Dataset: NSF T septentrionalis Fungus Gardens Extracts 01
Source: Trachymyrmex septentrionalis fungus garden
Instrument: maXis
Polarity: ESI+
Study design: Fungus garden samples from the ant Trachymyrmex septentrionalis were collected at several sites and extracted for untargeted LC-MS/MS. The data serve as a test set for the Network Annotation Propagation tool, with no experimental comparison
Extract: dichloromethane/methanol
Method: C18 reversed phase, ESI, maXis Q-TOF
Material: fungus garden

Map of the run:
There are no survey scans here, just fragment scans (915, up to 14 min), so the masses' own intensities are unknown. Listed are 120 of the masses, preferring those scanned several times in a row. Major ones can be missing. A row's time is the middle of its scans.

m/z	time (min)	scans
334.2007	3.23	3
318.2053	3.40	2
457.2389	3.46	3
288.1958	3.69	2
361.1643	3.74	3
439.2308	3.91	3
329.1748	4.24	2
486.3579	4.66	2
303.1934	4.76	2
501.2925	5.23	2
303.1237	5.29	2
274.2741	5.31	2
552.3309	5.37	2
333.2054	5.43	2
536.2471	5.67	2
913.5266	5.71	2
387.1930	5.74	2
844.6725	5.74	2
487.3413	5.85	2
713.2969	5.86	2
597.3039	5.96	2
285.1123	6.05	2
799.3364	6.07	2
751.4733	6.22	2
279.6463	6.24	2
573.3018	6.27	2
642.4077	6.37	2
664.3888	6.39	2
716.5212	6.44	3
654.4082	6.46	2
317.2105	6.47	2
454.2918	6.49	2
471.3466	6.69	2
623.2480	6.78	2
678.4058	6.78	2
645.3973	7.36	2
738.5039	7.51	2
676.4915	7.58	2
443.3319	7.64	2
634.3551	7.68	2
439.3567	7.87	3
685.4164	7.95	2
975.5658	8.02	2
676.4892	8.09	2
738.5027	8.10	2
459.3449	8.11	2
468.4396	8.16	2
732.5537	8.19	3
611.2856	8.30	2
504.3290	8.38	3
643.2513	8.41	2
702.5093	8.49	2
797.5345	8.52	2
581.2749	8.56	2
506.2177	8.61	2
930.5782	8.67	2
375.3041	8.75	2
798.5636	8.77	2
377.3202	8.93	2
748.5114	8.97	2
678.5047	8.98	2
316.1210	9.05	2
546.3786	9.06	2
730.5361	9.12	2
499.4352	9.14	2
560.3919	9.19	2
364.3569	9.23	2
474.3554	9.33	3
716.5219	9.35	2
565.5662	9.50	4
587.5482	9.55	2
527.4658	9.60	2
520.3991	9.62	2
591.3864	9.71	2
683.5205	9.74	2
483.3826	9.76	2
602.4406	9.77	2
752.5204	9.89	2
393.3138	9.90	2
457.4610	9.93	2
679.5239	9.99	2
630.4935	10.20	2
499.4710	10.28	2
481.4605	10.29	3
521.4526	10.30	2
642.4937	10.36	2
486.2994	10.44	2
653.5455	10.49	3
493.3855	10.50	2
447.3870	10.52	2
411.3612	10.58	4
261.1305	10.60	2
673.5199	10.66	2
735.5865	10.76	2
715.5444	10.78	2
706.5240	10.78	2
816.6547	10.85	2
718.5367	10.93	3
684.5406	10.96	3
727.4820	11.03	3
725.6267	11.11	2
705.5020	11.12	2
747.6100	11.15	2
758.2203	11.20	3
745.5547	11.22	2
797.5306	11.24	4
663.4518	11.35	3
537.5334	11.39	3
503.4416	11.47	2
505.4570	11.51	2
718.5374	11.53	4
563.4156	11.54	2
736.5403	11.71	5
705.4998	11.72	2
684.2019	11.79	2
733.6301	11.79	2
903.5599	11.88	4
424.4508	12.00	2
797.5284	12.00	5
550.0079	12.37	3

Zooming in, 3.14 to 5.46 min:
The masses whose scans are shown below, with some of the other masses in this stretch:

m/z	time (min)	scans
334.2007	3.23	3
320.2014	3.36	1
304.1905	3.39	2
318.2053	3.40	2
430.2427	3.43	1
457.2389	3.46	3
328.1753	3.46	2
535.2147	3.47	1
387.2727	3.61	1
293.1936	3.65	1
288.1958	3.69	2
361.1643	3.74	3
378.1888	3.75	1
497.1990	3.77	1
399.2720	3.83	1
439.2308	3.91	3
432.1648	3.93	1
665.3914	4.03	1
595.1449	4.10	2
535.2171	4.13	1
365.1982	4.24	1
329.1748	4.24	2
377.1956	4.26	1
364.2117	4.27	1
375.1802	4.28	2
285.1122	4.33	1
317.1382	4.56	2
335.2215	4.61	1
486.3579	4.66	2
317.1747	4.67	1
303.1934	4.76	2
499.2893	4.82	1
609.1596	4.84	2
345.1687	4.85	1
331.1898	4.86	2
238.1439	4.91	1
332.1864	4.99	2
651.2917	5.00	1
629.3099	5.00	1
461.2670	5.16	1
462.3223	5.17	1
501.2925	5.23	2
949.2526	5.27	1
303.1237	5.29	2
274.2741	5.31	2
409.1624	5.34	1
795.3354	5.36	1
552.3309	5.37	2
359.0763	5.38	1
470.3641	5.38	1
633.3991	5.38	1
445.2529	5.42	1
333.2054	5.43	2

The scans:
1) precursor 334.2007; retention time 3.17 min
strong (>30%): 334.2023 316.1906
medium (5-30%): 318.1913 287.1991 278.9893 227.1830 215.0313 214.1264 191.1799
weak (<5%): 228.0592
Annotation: Likely formula C19H27NO4 ([M+H]+, ion C19H28NO4+). Confidence 0.82.
Possible structures for C19H27NO4 [M+H]+ (probability):
Drotebanol, COc1ccc2c(c1OC)C13CCN(C)C(C2)C1(O)CCC(O)C3, p=46%
other, p=54%
Peaks:
334.2023 precursor
316.1906 C19H26NO3+
191.1799 C14H23+

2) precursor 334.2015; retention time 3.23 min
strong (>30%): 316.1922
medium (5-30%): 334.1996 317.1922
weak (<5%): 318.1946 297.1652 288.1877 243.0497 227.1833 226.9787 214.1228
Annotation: The ion is C19H28NO4+. A better scan would help confirm this.

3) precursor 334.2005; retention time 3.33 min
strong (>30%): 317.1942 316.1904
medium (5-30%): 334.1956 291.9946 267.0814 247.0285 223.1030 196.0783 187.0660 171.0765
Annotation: Tentative composition C19H28NO4+. Much of the strong signal is not assigned to this ion.

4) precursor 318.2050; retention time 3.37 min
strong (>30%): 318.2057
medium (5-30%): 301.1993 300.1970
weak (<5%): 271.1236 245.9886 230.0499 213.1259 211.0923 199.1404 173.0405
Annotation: The ion is C19H28NO3+. A better scan would help confirm this.

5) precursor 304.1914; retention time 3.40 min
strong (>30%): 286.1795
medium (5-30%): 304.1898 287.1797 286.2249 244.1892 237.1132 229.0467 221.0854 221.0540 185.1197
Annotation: Tentative composition C18H26NO3+. A better scan would help confirm this. Confidence 0.79.
Peaks:
304.1898 precursor
286.1795 C18H24NO2+

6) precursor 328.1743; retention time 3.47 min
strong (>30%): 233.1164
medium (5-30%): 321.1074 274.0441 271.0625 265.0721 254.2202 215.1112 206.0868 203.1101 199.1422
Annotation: Tentative composition C16H26NO6+. A better scan would help confirm this.

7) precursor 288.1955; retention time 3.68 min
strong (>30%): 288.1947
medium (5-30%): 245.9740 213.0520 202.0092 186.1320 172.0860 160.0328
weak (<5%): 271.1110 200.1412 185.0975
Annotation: Tentative composition C18H26NO2+. A better scan would help confirm this.

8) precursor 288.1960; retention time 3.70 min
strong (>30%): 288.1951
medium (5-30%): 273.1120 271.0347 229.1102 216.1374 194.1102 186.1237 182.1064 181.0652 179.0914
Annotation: Tentative composition C18H26NO2+. A better scan would help confirm this.

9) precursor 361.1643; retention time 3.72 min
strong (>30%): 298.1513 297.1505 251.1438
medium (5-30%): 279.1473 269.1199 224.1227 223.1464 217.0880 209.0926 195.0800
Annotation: Tentative composition C20H25O6+.

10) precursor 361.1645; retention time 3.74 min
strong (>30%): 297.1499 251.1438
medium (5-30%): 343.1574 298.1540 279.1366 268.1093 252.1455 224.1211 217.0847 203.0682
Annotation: The ion is C20H25O6+. A better scan would help confirm this.

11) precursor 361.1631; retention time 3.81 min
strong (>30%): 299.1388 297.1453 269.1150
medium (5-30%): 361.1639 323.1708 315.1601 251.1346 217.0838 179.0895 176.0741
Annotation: The ion is C20H25O6+. A better scan would help confirm this. Much of the strong signal is not assigned to this ion.

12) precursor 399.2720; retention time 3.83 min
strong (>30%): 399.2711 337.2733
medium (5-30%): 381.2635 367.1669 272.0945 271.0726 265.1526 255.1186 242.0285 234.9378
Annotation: Formula candidates: C22H39O6+, score 0.14. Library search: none.

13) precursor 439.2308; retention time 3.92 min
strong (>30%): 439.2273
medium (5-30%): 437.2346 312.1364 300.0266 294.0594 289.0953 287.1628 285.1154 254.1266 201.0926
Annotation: Tentative composition C21H36NaO8+. A better scan would help confirm this. Much of the strong signal is not assigned to this ion.

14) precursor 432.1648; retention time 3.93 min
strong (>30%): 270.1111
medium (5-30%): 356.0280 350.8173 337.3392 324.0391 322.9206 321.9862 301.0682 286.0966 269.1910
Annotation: Tentative composition C22H26NO8+.

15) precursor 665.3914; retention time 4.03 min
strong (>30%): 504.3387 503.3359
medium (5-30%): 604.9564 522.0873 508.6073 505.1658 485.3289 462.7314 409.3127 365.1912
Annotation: Tentative composition C36H57O11+. A better scan would help confirm this. Much of the strong signal is not assigned to this ion.

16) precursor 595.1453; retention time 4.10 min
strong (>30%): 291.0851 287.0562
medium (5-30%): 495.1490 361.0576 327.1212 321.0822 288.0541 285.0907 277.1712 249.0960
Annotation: The ion is C30H27O13+. A better scan would help confirm this.

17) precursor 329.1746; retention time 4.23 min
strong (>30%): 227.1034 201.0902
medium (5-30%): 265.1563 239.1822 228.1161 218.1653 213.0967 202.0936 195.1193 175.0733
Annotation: The ion is C20H25O4+. Much of the strong signal is not assigned to this ion.

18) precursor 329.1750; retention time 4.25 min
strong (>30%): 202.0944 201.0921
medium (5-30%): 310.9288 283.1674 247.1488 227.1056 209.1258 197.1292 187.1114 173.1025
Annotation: Likely formula C20H24O4 ([M+H]+, ion C20H25O4+).

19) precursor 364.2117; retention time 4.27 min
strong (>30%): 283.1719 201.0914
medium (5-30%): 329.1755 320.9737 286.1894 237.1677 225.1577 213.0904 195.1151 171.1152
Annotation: Likely formula C20H26O5 ([M+NH4]+, ion C20H30NO5+).

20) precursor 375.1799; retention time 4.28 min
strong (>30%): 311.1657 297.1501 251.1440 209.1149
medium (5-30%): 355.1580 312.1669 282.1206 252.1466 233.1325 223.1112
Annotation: Likely formula C21H26O6 ([M+H]+, ion C21H27O6+).

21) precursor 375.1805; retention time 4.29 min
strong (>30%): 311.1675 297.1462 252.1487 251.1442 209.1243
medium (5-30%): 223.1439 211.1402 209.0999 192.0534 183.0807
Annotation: The ion is C21H27O6+. A better scan would help confirm this. Much of the strong signal is not assigned to this ion.

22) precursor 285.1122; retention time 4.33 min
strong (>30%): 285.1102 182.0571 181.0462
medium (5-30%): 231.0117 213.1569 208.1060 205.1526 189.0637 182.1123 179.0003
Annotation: Tentative composition C17H17O4+. A better scan would help confirm this. Much of the strong signal is not assigned to this ion.

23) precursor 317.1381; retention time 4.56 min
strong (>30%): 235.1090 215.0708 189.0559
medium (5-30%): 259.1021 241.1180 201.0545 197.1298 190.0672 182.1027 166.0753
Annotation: Tentative composition C18H21O5+. Much of the strong signal is not assigned to this ion.

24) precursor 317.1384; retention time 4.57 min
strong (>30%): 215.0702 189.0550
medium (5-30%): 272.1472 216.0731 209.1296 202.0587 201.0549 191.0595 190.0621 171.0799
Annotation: Likely formula C18H20O5 ([M+H]+, ion C18H21O5+). A better scan would help confirm this. Confidence 0.75.
Possible structures for C18H20O5 [M+H]+ (probability):
CC(=O)OC(CC=C(C)C)c1coc(-c2cc(O)ccc2O)c1, p=11%
other, p=89%
Peaks:
215.0702 C13H11O3+
201.0549 C12H9O3+
190.0621 C11H10O3+•
189.0550 C11H9O3+
171.0799 C12H11O+

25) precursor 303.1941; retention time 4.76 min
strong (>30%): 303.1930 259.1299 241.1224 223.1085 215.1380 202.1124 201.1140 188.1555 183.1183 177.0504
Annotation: Tentative composition C19H27O3+. A better scan would help confirm this.

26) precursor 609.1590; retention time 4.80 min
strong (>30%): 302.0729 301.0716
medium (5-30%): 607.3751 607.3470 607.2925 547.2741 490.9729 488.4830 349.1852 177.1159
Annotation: Tentative composition C31H29O13+. Much of the strong signal is not assigned to this ion.

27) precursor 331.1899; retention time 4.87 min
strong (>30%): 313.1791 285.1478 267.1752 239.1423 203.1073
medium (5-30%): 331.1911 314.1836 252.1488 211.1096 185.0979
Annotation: Likely 15-Hydroxy-7-oxodehydroabietic acid, CC(C)(O)c1ccc2c(c1)C(=O)CC1C(C)(C(=O)O)CCCC21C or a close isomer (C20H26O4, [M+H]+). Confidence 0.77. Class: Prenol lipids.
Possible structures for C20H26O4 [M+H]+ (probability):
15-Hydroxy-7-oxodehydroabietic acid, CC(C)(O)c1ccc2c(c1)C(=O)CC1C(C)(C(=O)O)CCCC21C, p=28%
other, p=72%
Peaks:
331.1911 precursor
313.1791 C20H25O3+
285.1478 C18H21O3+
267.1752 C19H23O+
239.1423 C17H19O+
203.1073 C13H15O2+

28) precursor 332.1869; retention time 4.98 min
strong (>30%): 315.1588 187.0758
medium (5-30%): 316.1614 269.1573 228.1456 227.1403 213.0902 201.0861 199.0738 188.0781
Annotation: Likely formula C19H22O4 ([M+NH4]+, ion C19H26NO4+). Confidence 0.85.
Possible structures for C19H22O4 [M+NH4]+ (probability):
CC(=O)c1ccc2c(c1)C(=O)CC1C(C)(C(=O)O)CCCC21C, p=47%
other, p=53%
Peaks:
315.1588 C19H23O4+
213.0902 C14H13O2+
187.0758 C12H11O2+

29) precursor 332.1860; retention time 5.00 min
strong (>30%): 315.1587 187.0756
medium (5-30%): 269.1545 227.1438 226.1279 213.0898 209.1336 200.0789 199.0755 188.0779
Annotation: Likely formula C19H22O4 ([M+NH4]+, ion C19H26NO4+). Confidence 0.83.
Possible structures for C19H22O4 [M+NH4]+ (probability):
CC(=O)c1ccc2c(c1)C(=O)CC1C(C)(C(=O)O)CCCC21C, p=47%
other, p=53%
Peaks:
315.1587 C19H23O4+
269.1545 C18H21O2+
227.1438 C16H19O+
199.0755 C13H11O2+
187.0756 C12H11O2+

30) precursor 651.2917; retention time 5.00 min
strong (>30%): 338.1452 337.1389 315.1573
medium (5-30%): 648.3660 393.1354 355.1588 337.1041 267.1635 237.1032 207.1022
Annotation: Tentative composition C38H44NaO8+. A better scan would help confirm this.

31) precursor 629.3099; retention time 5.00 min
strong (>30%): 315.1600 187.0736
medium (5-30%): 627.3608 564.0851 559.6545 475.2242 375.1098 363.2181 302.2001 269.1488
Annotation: The ion is C38H45O8+. A better scan would help confirm this.

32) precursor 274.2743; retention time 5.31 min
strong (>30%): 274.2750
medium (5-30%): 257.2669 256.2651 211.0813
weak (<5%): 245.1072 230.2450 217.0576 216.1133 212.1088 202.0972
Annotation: The ion is C16H36NO2+. A better scan would help confirm this.

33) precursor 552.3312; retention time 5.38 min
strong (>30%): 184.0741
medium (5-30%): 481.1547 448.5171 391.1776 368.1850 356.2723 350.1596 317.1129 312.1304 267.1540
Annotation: Tentative composition C26H51NO9P+. A better scan would help confirm this.

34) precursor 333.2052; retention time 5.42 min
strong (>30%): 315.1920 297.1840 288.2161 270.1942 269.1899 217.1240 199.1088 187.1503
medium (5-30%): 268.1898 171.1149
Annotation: Likely formula C20H28O4 ([M+H]+, ion C20H29O4+). Much of the strong signal is not assigned to this ion.

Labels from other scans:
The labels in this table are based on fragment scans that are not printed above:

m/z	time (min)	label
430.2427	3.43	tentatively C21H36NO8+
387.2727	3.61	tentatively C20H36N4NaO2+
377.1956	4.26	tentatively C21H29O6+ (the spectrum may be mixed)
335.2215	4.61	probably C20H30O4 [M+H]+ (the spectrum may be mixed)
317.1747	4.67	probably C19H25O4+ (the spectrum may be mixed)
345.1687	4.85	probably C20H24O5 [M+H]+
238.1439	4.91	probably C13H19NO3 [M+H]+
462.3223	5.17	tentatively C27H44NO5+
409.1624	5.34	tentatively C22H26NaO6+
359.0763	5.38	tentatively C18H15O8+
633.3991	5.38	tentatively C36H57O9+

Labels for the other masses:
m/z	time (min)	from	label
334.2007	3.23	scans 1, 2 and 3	probably C19H27NO4 [M+H]+
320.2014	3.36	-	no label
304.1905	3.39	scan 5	tentatively C18H26NO3+
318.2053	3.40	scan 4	probably C19H28NO3+
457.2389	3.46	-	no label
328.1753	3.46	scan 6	tentatively C16H26NO6+
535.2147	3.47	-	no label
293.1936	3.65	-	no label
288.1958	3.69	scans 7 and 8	tentatively C18H26NO2+
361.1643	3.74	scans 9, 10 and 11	tentatively C20H25O6+
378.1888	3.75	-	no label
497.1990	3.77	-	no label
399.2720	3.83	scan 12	no label
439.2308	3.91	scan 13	tentatively C21H36NaO8+ (the spectrum may be mixed)
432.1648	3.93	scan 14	tentatively C22H26NO8+
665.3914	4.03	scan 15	tentatively C36H57O11+ (the spectrum may be mixed)
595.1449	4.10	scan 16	probably C30H27O13+
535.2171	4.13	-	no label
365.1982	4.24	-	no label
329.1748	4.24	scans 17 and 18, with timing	probably [M+H-H2O]+ of the molecule that gives 364.2117 (C20H26O5)
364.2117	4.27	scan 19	probably C20H26O5 [M+NH4]+
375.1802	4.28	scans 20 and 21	probably C21H26O6 [M+H]+
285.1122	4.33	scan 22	tentatively C17H17O4+ (the spectrum may be mixed)
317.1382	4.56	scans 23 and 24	probably C18H20O5 [M+H]+
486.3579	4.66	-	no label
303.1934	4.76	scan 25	tentatively C19H27O3+
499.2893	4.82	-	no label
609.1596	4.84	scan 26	tentatively C31H29O13+ (the spectrum may be mixed)
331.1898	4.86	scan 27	likely 15-Hydroxy-7-oxodehydroabietic acid or an isomer, C20H26O4 [M+H]+
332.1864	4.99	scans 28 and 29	probably C19H22O4 [M+NH4]+
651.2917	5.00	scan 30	tentatively C38H44NaO8+
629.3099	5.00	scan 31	probably C38H45O8+
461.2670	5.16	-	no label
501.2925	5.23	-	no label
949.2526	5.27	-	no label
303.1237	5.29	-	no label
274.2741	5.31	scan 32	probably C16H36NO2+
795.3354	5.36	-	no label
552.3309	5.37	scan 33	tentatively C26H51NO9P+
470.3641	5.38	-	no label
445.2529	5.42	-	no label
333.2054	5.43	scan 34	probably C20H28O4 [M+H]+ (the spectrum may be mixed)

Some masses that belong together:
- At 4.27 min, 2 masses probably come from one molecule, C20H26O5: 364.2117 [M+NH4]+ and 329.1748 [M+H-H2O]+.